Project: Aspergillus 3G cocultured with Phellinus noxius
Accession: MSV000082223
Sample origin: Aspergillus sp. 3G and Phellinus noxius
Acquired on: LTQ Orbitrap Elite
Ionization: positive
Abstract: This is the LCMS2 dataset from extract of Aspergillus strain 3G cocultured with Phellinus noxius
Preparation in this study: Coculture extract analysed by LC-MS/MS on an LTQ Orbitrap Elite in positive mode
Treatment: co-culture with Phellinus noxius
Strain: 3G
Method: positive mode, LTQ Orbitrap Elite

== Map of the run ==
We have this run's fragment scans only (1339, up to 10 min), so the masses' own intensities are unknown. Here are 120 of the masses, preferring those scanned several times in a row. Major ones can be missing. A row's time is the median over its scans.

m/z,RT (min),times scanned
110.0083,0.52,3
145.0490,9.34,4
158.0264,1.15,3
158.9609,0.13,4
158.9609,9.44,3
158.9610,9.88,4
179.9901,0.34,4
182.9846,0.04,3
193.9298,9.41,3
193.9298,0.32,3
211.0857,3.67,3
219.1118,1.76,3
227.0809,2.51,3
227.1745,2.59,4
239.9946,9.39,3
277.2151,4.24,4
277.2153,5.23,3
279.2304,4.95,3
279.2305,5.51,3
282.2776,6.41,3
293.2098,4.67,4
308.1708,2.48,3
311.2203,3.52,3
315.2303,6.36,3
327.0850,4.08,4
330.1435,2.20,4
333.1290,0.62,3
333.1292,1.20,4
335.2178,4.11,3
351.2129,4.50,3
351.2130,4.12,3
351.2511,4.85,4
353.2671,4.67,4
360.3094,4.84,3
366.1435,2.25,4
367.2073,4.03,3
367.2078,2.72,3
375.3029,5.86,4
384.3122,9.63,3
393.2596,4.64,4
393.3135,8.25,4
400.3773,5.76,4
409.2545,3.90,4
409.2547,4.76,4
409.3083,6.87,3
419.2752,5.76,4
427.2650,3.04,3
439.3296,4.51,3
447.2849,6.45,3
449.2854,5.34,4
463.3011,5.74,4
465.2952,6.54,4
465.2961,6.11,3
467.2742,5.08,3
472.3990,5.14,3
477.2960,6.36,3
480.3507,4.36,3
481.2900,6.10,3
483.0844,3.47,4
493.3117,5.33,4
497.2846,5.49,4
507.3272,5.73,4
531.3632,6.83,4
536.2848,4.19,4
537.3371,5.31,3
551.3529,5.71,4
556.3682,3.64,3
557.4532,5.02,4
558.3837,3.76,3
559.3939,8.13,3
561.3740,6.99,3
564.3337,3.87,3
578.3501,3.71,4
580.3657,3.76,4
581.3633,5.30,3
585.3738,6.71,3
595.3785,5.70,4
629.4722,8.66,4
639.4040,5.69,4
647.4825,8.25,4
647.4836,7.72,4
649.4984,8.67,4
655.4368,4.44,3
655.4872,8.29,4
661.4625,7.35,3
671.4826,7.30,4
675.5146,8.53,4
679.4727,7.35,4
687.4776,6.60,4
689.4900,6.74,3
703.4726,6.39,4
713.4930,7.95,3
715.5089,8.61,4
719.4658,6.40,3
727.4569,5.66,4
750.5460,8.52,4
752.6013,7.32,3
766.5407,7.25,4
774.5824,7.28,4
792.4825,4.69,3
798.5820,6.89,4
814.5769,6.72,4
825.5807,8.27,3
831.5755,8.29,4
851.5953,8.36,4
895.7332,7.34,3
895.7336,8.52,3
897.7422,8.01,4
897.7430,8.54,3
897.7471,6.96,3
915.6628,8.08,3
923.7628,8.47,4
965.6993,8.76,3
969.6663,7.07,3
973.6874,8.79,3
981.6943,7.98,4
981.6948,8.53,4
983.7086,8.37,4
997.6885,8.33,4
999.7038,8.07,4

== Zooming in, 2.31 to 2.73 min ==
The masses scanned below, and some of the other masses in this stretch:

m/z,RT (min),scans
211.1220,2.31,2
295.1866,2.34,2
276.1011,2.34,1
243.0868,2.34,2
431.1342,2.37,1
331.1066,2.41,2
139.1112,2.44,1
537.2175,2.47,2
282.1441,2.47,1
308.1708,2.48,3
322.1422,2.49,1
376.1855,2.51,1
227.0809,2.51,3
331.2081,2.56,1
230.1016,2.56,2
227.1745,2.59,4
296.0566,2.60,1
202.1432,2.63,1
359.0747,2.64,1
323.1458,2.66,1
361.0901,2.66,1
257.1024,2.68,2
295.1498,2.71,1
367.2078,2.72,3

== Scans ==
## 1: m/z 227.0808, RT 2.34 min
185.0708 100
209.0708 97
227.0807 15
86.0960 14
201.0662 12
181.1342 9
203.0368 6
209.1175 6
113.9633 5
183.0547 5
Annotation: C13H11N2O2+; most likely C13H10N2O2 as [M+H]+. No structure assigned. This scan alone may not settle the call.
Peak assignments: 227.0807 C13H11N2O2+ (precursor) | 209.0708 C13H9N2O+ (H2O lost) | 201.0662 C11H9N2O2+ (C2H2 lost) | 185.0708 C11H9N2O+ (C2H2O lost) | 183.0547 C11H7N2O+ (C2H4O lost)

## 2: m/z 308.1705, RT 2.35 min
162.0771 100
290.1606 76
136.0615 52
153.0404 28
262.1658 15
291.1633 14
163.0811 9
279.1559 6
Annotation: Ion C14H22N5O3+; neutral C14H21N5O3, RDBE 7; structure open.
Peak assignments: 290.1606 C14H20N5O2+ (H2O lost) | 262.1658 C13H20N5O+ (CH2O2 lost) | 162.0771 C7H8N5+ (C7H14O3 lost) | 153.0404 C5H5N4O2+ (C9H17NO lost) | 136.0615 C5H6N5+ (C9H16O3 lost)

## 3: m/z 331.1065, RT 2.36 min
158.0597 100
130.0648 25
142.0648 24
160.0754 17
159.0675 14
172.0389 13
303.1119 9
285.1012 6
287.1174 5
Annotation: C20H15N2O3+; most likely C20H14N2O3 as [M+H]+. No structure assigned.
Peak assignments: 303.1119 C19H15N2O2+ (CO lost) | 287.1174 C19H15N2O+ (CO2 lost) | 285.1012 C19H13N2O+ (CH2O2 lost) | 172.0389 C10H6NO2+ (C10H9NO lost) | 160.0754 C10H10NO+ (C10H5NO2 lost) | 159.0675 C10H9NO+• | 158.0597 C10H8NO+ (C10H7NO2 lost) | 142.0648 C10H8N+ (C10H7NO3 lost) | 130.0648 C9H8N+

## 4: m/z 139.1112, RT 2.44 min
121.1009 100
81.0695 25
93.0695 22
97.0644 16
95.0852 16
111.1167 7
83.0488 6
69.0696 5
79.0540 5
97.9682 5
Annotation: Ion formula C9H15O+; adduct and structure open.
Peak assignments: 121.1009 C9H13+ (H2O lost) | 111.1167 C8H15+ (CO lost) | 97.0644 C6H9O+ (C3H6 lost) | 95.0852 C7H11+ (C2H4O lost) | 93.0695 C7H9+ (C2H6O lost) | 83.0488 C5H7O+ (C4H8 lost) | 81.0695 C6H9+ (C3H6O lost) | 79.0540 C6H7+ (C3H8O lost) | 69.0696 C5H9+ (C4H6O lost)

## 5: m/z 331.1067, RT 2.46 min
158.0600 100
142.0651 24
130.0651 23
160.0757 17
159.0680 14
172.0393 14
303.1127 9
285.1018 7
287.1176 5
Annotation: C20H15N2O3+; most likely C20H14N2O3 as [M+H]+. No structure assigned.
Peak assignments: 303.1127 C19H15N2O2+ (CO lost) | 287.1176 C19H15N2O+ (CO2 lost) | 285.1018 C19H13N2O+ (CH2O2 lost) | 172.0393 C10H6NO2+ (C10H9NO lost) | 160.0757 C10H10NO+ (C10H5NO2 lost) | 159.0680 C10H9NO+• | 158.0600 C10H8NO+ (C10H7NO2 lost) | 142.0651 C10H8N+ (C10H7NO3 lost) | 130.0651 C9H8N+

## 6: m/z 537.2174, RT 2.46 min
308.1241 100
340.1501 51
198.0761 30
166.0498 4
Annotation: Candidate ion formulas, none certain: C22H38N2O11P+, score 0.08.

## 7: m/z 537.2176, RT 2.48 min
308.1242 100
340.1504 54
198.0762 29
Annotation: Candidate ion formulas, none certain: C22H38N2O11P+, score 0.12.

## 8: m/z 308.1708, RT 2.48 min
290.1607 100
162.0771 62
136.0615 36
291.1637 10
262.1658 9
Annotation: Candidate ion formulas, none certain: C14H22N5O3+, score 0.68. The first would be C14H21N5O3 as [M+H]+. Under C14H22N5O3+: fragment formulas: 290.1607 C14H20N5O2+, 262.1658 C13H20N5O+, 162.0771 C7H8N5+, 136.0615 C5H6N5+. Neutral losses: H2O to 290.1607.

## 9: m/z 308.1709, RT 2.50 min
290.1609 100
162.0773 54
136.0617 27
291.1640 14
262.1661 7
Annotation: Candidate ion formulas, none certain: C14H22N5O3+, score 0.72. The first would be C14H21N5O3 as [M+H]+. Under C14H22N5O3+: assigned ions: 290.1609 C14H20N5O2+, 262.1661 C13H20N5O+, 162.0773 C7H8N5+, 136.0617 C5H6N5+. Neutral losses: H2O to 290.1609.

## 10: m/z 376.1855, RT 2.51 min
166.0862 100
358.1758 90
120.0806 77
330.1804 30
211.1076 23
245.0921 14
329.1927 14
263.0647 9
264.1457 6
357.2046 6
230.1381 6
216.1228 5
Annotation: C19H26N3O5+; most likely C19H25N3O5 as [M+H]+. No structure assigned. Class: Carboxylic acids and derivatives.
Peak assignments: 358.1758 C19H24N3O4+ (H2O lost) | 330.1804 C18H24N3O3+ (CH2O2 lost) | 245.0921 C13H13N2O3+ (C6H13NO2 lost) | 230.1381 C11H20NO4+ (C8H6N2O lost) | 216.1228 C10H18NO4+ (C9H8N2O lost) | 211.1076 C10H15N2O3+ (C9H11NO2 lost) | 166.0862 C9H12NO2+ | 120.0806 C8H10N+

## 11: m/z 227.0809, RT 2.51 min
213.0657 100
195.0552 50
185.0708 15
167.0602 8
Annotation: C13H11N2O2+; most likely C13H10N2O2 as [M+H]+. No structure assigned.
Peak assignments: 213.0657 C12H9N2O2+ (CH2 lost) | 195.0552 C12H7N2O+ (CH4O lost) | 185.0708 C11H9N2O+ (C2H2O lost) | 167.0602 C11H7N2+ (C2H4O2 lost)

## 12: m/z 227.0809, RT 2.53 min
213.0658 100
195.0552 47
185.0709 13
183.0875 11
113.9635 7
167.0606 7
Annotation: C13H11N2O2+; most likely C13H10N2O2 as [M+H]+. No structure assigned.
Peak assignments: 213.0658 C12H9N2O2+ (CH2 lost) | 195.0552 C12H7N2O+ (CH4O lost) | 185.0709 C11H9N2O+ (C2H2O lost) | 167.0606 C11H7N2+ (C2H4O2 lost)

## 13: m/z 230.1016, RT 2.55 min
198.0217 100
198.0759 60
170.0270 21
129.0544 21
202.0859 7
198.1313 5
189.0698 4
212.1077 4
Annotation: Neutral losses: CH4O to 198.0759. Low-mass fragments fit 129.0544 C6H9O3+.

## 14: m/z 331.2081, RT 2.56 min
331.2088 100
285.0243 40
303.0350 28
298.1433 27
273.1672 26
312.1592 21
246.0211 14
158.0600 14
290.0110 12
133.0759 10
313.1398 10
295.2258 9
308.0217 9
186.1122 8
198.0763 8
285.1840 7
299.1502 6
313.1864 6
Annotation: No annotation.

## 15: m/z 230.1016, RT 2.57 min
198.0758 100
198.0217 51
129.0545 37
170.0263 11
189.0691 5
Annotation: Neutral losses: CH4O to 198.0758. Low-mass fragments fit 129.0545 C6H9O3+.

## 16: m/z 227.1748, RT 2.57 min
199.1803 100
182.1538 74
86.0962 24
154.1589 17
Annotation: C12H23N2O2+; most likely C12H22N2O2 as [M+H]+. No structure assigned. Class: Carboxylic acids and derivatives.
Peak assignments: 199.1803 C11H23N2O+ (CO lost) | 182.1538 C11H20NO+ (CH3NO lost) | 154.1589 C10H20N+ (C2H3NO2 lost) | 86.0962 C5H12N+ (C7H11NO2 lost)
Ranked candidates for C12H22N2O2 [M+H]+: Cyclo(L-leucyl-leucyl), CC(C)CC1NC(=O)C(CC(C)C)NC1=O (28%) | Cyclo-(Leu-Ile), CCC(C)C1N=C(O)C(CC(C)C)N=C1O (14%) | cyclo(L-isoleucyl-isoleucyl), CCC(C)C1NC(=O)C(C(C)CC)NC1=O (7%) | other (51%)

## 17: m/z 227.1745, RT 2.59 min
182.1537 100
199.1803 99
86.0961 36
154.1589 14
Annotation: C12H23N2O2+; most likely C12H22N2O2 as [M+H]+. No structure assigned. Class: Carboxylic acids and derivatives.
Peak assignments: 199.1803 C11H23N2O+ (CO lost) | 182.1537 C11H20NO+ (CH3NO lost) | 154.1589 C10H20N+ (C2H3NO2 lost) | 86.0961 C5H12N+ (C7H11NO2 lost)
Ranked candidates for C12H22N2O2 [M+H]+: Cyclo(L-leucyl-leucyl), CC(C)CC1NC(=O)C(CC(C)C)NC1=O (28%) | Cyclo-(Leu-Ile), CCC(C)C1N=C(O)C(CC(C)C)N=C1O (14%) | cyclo(L-isoleucyl-isoleucyl), CCC(C)C1NC(=O)C(C(C)CC)NC1=O (7%) | other (51%)

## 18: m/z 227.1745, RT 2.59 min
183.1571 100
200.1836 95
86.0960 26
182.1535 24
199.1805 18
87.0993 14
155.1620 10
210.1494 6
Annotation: Tentative composition C12H23N2O2+. Much of the strong signal is not assigned to this ion.

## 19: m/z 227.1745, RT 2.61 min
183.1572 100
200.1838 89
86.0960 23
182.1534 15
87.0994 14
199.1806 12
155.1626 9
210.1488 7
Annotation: Tentative composition C12H23N2O2+. Much of the strong signal is not assigned to this ion.

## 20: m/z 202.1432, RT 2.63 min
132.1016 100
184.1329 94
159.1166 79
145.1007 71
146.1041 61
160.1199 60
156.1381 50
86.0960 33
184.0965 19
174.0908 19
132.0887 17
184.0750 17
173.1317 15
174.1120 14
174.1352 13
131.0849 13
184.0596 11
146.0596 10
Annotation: C10H20NO3+; most likely C10H19NO3 as [M+H]+. No structure assigned. Much of the strong signal is not assigned to this ion.

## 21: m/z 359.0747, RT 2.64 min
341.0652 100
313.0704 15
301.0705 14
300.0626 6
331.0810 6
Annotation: C18H15O8+; most likely C18H14O8 as [M+H]+. No structure assigned.
Peak assignments: 341.0652 C18H13O7+ (H2O lost) | 331.0810 C17H15O7+ (CO lost) | 313.0704 C17H13O6+ (CH2O2 lost) | 301.0705 C16H13O6+ (C2H2O2 lost)

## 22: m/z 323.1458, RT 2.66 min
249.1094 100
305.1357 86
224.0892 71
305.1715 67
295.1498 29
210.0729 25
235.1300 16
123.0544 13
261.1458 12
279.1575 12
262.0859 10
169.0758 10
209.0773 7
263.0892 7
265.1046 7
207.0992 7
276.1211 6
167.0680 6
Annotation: Neutral losses: H2O to 305.1357, CO2 to 279.1575.

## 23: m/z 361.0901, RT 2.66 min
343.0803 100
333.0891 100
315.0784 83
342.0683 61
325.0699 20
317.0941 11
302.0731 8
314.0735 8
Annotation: Tentative composition C18H17O8+. Much of the strong signal is not assigned to this ion.

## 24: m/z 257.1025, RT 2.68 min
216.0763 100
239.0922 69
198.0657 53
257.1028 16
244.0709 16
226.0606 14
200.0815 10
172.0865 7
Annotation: Ion formula C13H13N4O2+; adduct and structure open.
Peak assignments: 257.1028 C13H13N4O2+ (precursor) | 239.0922 C13H11N4O+ (H2O lost) | 226.0606 C12H8N3O2+ (CH5N lost) | 216.0763 C11H10N3O2+ (C2H3N lost) | 200.0815 C11H10N3O+ (C2H3NO lost) | 198.0657 C11H8N3O+ (C2H5NO lost) | 172.0865 C10H10N3+ (C3H3NO2 lost)

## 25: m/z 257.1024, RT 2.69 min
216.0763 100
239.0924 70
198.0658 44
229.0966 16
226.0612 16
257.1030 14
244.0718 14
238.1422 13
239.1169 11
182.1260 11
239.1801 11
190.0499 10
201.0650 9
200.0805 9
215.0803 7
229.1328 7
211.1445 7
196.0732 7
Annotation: Tentative composition C13H13N4O2+.
Peak assignments: 257.1030 C13H13N4O2+ (precursor) | 239.0924 C13H11N4O+ (H2O lost) | 226.0612 C12H8N3O2+ (CH5N lost) | 216.0763 C11H10N3O2+ (C2H3N lost) | 215.0803 C12H11N2O2+ (CH2N2 lost) | 201.0650 C11H9N2O2+ (C2H4N2 lost) | 198.0658 C11H8N3O+ (C2H5NO lost)

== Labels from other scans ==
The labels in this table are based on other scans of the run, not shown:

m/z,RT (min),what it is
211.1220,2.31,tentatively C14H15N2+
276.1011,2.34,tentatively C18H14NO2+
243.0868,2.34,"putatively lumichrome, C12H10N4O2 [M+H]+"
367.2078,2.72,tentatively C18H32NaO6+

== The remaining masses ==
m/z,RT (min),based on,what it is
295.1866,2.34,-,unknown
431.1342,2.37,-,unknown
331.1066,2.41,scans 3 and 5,probably C20H14N2O3 [M+H]+
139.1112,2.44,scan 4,C9H15O+
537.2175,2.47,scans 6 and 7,unknown
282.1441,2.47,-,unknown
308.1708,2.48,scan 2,C14H22N5O3+
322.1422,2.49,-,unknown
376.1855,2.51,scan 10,probably C19H25N3O5 [M+H]+
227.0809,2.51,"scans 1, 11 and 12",probably C13H10N2O2 [M+H]+
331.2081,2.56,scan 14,unknown
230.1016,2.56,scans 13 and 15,unknown
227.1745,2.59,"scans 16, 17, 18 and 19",probably C12H22N2O2 [M+H]+
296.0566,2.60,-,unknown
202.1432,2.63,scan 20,probably C10H19NO3 [M+H]+ (the spectrum may be mixed)
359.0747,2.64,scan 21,probably C18H14O8 [M+H]+
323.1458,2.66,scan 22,unknown
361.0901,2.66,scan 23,tentatively C18H17O8+ (the spectrum may be mixed)
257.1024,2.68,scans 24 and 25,C13H13N4O2+
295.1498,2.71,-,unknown